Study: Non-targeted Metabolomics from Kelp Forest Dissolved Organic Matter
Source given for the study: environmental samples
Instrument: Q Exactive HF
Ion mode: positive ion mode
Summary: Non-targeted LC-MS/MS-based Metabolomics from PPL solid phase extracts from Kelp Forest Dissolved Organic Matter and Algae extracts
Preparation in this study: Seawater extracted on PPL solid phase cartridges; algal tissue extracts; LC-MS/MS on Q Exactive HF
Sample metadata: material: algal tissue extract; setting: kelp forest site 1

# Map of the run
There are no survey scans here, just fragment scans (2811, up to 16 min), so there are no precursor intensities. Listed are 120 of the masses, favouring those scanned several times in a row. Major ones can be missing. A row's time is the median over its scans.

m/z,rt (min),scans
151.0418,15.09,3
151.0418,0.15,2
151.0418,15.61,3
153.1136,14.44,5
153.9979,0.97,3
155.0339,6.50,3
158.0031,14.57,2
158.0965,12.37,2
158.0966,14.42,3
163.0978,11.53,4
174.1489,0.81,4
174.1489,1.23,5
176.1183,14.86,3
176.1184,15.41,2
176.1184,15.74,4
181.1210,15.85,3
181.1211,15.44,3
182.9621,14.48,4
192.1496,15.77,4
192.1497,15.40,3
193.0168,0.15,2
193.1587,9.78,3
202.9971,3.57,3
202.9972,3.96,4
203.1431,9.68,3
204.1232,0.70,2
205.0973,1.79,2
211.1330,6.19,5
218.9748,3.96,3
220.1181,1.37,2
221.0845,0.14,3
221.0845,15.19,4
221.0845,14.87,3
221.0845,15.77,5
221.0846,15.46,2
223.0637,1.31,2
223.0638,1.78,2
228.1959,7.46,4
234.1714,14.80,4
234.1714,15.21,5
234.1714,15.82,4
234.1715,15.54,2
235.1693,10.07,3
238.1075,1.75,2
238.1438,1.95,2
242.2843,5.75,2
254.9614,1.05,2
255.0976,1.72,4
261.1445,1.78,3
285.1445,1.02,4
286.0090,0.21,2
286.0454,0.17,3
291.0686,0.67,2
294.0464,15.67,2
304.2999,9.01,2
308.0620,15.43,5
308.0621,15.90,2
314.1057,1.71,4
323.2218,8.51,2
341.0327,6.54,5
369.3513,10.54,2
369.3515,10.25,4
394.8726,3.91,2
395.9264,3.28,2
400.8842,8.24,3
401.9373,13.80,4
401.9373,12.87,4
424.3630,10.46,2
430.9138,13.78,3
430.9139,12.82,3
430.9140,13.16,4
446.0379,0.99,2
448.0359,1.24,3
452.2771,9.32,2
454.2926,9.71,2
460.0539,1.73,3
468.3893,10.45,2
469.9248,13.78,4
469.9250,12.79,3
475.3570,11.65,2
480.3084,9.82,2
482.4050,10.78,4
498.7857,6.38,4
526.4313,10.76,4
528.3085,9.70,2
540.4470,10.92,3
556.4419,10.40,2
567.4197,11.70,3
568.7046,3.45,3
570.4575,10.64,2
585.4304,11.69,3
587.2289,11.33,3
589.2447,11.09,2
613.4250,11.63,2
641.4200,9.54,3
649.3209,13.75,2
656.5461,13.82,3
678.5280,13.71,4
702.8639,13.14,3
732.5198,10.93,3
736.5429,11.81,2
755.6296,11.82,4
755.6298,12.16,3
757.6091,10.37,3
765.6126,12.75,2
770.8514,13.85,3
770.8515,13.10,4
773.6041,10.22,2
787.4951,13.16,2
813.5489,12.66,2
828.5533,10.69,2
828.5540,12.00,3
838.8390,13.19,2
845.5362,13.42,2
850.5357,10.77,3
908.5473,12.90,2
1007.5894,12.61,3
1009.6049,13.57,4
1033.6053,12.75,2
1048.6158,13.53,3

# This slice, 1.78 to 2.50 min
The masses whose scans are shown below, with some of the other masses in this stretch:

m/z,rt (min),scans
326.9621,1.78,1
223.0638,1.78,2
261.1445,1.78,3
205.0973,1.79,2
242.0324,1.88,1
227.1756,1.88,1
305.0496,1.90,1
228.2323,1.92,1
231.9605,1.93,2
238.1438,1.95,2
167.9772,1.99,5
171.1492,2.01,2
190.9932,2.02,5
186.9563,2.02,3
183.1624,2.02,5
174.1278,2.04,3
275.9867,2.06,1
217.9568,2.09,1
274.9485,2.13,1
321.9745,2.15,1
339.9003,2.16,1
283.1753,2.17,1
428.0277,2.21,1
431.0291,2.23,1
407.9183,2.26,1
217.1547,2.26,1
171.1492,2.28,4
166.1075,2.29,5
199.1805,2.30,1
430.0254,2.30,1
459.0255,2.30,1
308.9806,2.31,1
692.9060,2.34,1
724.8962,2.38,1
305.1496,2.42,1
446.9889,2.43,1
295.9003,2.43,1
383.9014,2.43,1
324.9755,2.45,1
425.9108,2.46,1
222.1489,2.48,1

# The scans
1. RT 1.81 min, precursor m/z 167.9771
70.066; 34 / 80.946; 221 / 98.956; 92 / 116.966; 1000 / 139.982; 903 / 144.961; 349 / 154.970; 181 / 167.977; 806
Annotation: Likely inorganic or metal-containing ion. (p = 0.80)

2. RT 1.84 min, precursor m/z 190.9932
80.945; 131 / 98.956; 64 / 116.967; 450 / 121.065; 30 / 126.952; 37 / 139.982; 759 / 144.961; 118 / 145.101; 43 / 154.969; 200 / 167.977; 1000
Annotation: Likely inorganic or metal-containing ion. (p = 0.80)

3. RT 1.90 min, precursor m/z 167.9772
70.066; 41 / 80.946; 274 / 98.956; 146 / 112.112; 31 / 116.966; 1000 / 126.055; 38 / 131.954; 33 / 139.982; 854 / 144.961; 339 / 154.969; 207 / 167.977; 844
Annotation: Likely inorganic or metal-containing ion. (p = 0.80)

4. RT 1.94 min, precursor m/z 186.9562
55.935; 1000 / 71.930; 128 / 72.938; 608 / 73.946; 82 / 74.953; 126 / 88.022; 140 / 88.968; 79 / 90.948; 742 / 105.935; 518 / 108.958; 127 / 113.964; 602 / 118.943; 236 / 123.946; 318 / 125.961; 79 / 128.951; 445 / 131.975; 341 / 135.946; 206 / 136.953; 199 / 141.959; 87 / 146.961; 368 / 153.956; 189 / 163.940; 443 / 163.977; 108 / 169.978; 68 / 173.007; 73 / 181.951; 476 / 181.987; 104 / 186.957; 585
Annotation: Likely inorganic or metal-containing ion. (p = 0.80)

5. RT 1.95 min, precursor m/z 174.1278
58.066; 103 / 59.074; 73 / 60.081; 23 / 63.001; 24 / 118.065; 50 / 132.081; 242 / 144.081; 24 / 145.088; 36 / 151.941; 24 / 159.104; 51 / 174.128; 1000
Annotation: [M+H]+ of C12H15N, probably 2,2,4-Trimethyl-1,2-dihydroquinoline, CC1=CC(C)(C)Nc2ccccc21. (p = 0.77).
Peaks:
58.066 = C3H8N+
60.081 = C3H10N+
118.065 = C8H8N+ (loss of C4H8)
132.081 = C9H10N+ (loss of C3H6)
144.081 = C10H10N+ (loss of C2H6)
159.104 = C11H13N+•
174.128 = precursor
Ranked candidates for C12H15N [M+H]+:
0.77 2,2,4-Trimethyl-1,2-dihydroquinoline, CC1=CC(C)(C)Nc2ccccc21
0.23 other

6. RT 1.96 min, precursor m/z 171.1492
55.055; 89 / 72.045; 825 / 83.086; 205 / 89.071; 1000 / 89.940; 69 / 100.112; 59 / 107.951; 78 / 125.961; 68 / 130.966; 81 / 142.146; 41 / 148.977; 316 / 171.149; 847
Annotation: Likely formula C9H18N2O ([M+H]+, ion C9H19N2O+). (p = 0.88).
Peaks:
55.055 = C4H7+
72.045 = C3H6NO+ (loss of C6H13N)
83.086 = C6H11+ (loss of C3H8N2O)
89.071 = C3H9N2O+ (loss of C6H10)
100.112 = C6H14N+ (loss of C3H5NO)
171.149 = precursor
Ranked candidates for C9H18N2O [M+H]+:
0.38 3-Cyclohexyl-1,1-dimethylurea, CN(C)C(=O)NC1CCCCC1
0.62 other

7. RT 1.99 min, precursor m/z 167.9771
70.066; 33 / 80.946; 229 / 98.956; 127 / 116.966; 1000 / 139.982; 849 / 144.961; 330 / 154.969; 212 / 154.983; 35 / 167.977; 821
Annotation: Likely inorganic or metal-containing ion. (p = 0.80)

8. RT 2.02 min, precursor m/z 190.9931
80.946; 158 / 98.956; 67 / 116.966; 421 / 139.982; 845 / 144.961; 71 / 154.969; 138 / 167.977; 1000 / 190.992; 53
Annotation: Likely inorganic or metal-containing ion. (p = 0.80)

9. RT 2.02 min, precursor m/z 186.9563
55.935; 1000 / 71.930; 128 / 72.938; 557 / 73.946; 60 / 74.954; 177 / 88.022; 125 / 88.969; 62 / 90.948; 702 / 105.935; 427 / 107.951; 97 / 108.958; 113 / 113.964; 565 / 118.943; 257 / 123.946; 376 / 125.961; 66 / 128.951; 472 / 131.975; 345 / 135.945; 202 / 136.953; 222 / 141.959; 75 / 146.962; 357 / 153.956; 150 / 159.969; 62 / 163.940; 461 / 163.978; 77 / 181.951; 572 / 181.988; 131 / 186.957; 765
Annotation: Likely inorganic or metal-containing ion. (p = 0.80)

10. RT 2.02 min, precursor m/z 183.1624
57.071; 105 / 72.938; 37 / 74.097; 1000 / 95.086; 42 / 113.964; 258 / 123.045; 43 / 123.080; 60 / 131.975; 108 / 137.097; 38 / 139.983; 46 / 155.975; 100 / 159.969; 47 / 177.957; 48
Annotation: Small ions: 74.097 C4H12N+. No confident formula. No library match.

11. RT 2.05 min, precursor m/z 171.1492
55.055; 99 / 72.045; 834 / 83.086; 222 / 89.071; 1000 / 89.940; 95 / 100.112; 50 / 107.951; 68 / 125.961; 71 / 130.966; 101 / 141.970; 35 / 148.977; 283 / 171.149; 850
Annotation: Likely formula C9H18N2O ([M+H]+, ion C9H19N2O+). (p = 0.88).
Peaks:
55.055 = C4H7+
72.045 = C3H6NO+ (loss of C6H13N)
83.086 = C6H11+ (loss of C3H8N2O)
89.071 = C3H9N2O+ (loss of C6H10)
100.112 = C6H14N+ (loss of C3H5NO)
171.149 = precursor
Ranked candidates for C9H18N2O [M+H]+:
0.39 3-Cyclohexyl-1,1-dimethylurea, CN(C)C(=O)NC1CCCCC1
0.61 other

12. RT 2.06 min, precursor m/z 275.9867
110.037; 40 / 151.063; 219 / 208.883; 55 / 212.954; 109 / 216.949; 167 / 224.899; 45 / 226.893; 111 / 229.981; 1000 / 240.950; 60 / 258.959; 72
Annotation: Likely formula C9H10BrNO4 ([M+H]+, ion C9H11BrNO4+). (p = 1.00). Class: Carboxylic acids and derivatives.
Peaks:
151.063 = C8H9NO2+•
212.954 = C8H6BrO2+ (loss of CH5NO2)
229.981 = C8H9BrNO2+ (loss of CH2O2)
240.950 = C9H6BrO3+ (loss of H2O + NH3)
Ranked candidates for C9H10BrNO4 [M+H]+:
0.20 2-amino-3-(3-bromo-4,5-dihydroxyphenyl)propanoic acid, NC(Cc1cc(O)c(O)c(Br)c1)C(=O)O (in silico)
0.05 2-amino-3-(2-bromo-4,5-dihydroxyphenyl)propanoic acid, NC(Cc1cc(O)c(O)cc1Br)C(=O)O
0.04 2-amino-3-(2-bromo-3,4-dihydroxyphenyl)propanoic acid, NC(Cc1ccc(O)c(O)c1Br)C(=O)O
0.71 other

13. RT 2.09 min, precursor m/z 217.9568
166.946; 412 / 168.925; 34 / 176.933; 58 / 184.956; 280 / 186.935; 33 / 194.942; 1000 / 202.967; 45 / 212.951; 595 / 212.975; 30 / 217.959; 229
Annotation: Likely inorganic or metal-containing ion. (p = 0.80)

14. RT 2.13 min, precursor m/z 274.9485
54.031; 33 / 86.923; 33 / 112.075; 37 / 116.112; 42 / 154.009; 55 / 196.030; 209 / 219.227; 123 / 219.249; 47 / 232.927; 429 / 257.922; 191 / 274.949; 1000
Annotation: Mass differences fit NH3 to 257.922. Candidate ion formulas, none certain: C8H8BrN2O2S+ 0.85. The first would be C8H7BrN2O2S as [M+H]+. Under C8H8BrN2O2S+: peaks explained: 257.922 C8H5BrNO2S+, 232.927 C7H6BrO2S+. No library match.

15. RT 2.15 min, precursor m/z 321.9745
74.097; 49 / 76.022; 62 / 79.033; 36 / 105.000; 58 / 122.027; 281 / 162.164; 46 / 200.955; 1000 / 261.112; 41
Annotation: Candidate ion formulas, none certain: C10H13BrNO4S+ 0.20. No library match.

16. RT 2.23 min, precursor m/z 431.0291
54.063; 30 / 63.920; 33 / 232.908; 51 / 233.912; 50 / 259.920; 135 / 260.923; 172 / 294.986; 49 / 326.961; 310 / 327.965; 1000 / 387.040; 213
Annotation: Likely inorganic or metal-containing ion. (p = 0.65)

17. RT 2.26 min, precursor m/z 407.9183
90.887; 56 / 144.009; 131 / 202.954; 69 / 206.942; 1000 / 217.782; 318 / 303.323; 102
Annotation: Likely inorganic or metal-containing ion. (p = 0.65)

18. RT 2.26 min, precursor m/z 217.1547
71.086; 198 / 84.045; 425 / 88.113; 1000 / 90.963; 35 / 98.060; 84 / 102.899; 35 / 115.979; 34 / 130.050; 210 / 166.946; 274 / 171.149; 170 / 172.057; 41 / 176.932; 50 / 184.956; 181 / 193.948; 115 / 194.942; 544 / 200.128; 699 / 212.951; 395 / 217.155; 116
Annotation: Likely formula C10H20N2O3 ([M+H]+, ion C10H21N2O3+). (p = 1.00). Class: Carboxylic acids and derivatives.
Peaks:
71.086 = C5H11+
84.045 = C4H6NO+
88.113 = C5H14N+
98.060 = C5H8NO+
130.050 = C5H8NO3+ (loss of C5H13N)
171.149 = C9H19N2O+ (loss of CH2O2)
200.128 = C10H18NO3+ (loss of NH3)
217.155 = precursor
Ranked candidates for C10H20N2O3 [M+H]+:
0.16 2-amino-5-oxo-5-(pentylamino)pentanoic acid, CCCCCNC(=O)CCC(N)C(=O)O
0.04 CC(C)CCNC(=O)CCC(N)C(=O)O (in silico)
0.03 2-amino-5-(2-methylbutylamino)-5-oxopentanoic acid, CCC(C)CNC(=O)CCC(N)C(=O)O (in silico)
0.77 other

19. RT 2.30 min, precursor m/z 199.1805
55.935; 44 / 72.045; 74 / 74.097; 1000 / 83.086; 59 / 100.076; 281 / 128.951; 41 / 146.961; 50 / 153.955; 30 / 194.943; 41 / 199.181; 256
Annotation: Likely formula C11H22N2O ([M+H]+, ion C11H23N2O+). (p = 0.94). Class: Organic carbonic acids and derivatives.
Peaks:
72.045 = C3H6NO+
74.097 = C4H12N+
83.086 = C6H11+
100.076 = C5H10NO+ (loss of C6H13N)
199.181 = precursor
Ranked candidates for C11H22N2O [M+H]+:
0.20 3-cyclohexyl-1,1-diethylurea, CCN(CC)C(=O)NC1CCCCC1
0.80 other

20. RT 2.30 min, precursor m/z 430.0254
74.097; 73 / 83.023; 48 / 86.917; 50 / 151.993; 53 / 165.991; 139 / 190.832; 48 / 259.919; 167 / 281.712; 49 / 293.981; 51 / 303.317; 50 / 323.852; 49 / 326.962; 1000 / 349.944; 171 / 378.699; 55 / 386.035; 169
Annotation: Likely inorganic or metal-containing ion. (p = 0.80)

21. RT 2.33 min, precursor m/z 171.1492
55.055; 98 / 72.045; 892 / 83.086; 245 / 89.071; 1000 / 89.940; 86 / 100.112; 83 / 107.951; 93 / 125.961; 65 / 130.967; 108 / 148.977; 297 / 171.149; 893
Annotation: The ion is C9H19N2O+. May be an in-source fragment. (p = 1.00).
Peaks:
55.055 = C4H7+
72.045 = C3H6NO+ (loss of C6H13N)
83.086 = C6H11+ (loss of C3H8N2O)
89.071 = C3H9N2O+ (loss of C6H10)
100.112 = C6H14N+ (loss of C3H5NO)
171.149 = precursor

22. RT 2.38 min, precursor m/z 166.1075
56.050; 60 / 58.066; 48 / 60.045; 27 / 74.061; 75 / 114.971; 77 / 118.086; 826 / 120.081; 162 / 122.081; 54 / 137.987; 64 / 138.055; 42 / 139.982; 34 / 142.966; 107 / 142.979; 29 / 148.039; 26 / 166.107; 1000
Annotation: The ion is C6H16NO4+. (p = 1.00).
Peaks:
56.050 = C3H6N+
58.066 = C3H8N+
74.061 = C3H8NO+ (loss of C3H8O3)
118.086 = C5H12NO2+ (loss of CH4O2)
122.081 = C4H12NO3+ (loss of C2H4O)
166.107 = precursor
Ranked candidates for C6H15NO4 [M+H]+:
0.45 2-hydroxy-N,N-bis(2-hydroxyethyl)ethanamine oxide, [O-][N+](CCO)(CCO)CCO
0.55 other

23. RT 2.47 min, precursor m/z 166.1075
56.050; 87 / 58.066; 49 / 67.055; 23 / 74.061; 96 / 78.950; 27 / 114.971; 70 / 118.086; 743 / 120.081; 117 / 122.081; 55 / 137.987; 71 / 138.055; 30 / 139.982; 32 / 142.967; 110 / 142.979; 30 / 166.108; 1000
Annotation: The ion is C6H16NO4+. (p = 1.00).
Peaks:
56.050 = C3H6N+
58.066 = C3H8N+
74.061 = C3H8NO+ (loss of C3H8O3)
118.086 = C5H12NO2+ (loss of CH4O2)
122.081 = C4H12NO3+ (loss of C2H4O)
166.108 = precursor
Ranked candidates for C6H15NO4 [M+H]+:
0.45 2-hydroxy-N,N-bis(2-hydroxyethyl)ethanamine oxide, [O-][N+](CCO)(CCO)CCO
0.55 other

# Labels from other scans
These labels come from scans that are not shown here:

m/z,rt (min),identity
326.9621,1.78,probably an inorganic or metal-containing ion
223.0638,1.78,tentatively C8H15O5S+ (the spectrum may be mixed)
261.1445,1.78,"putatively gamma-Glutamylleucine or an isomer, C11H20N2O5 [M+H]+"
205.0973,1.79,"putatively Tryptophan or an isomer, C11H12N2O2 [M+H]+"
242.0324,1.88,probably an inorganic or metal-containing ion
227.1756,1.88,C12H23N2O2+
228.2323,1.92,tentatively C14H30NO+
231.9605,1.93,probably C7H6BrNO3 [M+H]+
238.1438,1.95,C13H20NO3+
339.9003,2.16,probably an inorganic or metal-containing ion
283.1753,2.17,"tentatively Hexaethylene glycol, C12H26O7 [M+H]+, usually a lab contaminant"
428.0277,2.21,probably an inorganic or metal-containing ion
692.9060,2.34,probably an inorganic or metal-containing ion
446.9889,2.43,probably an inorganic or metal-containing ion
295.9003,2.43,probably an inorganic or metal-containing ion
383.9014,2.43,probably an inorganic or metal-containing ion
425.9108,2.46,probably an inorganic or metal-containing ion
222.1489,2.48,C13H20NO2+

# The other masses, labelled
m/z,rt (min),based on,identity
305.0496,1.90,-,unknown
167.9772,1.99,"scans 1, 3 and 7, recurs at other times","probably an inorganic or metal-containing ion (perhaps background, or a peak's tail)"
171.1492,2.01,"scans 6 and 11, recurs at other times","probably C9H18N2O [M+H]+ (perhaps background, or a peak's tail)"
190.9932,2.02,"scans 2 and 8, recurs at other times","probably an inorganic or metal-containing ion (perhaps background, or a peak's tail)"
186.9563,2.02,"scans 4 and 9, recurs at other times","probably an inorganic or metal-containing ion (perhaps background, or a peak's tail)"
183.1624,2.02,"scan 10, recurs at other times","unknown (perhaps background, or a peak's tail)"
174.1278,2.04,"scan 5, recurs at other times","likely 2,2,4-Trimethyl-1,2-dihydroquinoline, C12H15N [M+H]+, usually a lab contaminant (perhaps background, or a peak's tail)"
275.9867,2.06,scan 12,probably C9H10BrNO4 [M+H]+
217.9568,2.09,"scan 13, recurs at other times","probably an inorganic or metal-containing ion (perhaps background, or a peak's tail)"
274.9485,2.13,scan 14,unknown
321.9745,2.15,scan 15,unknown
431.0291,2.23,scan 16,probably an inorganic or metal-containing ion
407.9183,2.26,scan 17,probably an inorganic or metal-containing ion
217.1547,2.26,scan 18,probably C10H20N2O3 [M+H]+
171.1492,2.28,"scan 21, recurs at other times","C9H19N2O+ (perhaps background, or a peak's tail)"
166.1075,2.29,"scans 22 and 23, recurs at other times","C6H16NO4+ (perhaps background, or a peak's tail)"
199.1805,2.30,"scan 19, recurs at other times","probably C11H22N2O [M+H]+ (perhaps background, or a peak's tail)"
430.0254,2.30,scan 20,probably an inorganic or metal-containing ion
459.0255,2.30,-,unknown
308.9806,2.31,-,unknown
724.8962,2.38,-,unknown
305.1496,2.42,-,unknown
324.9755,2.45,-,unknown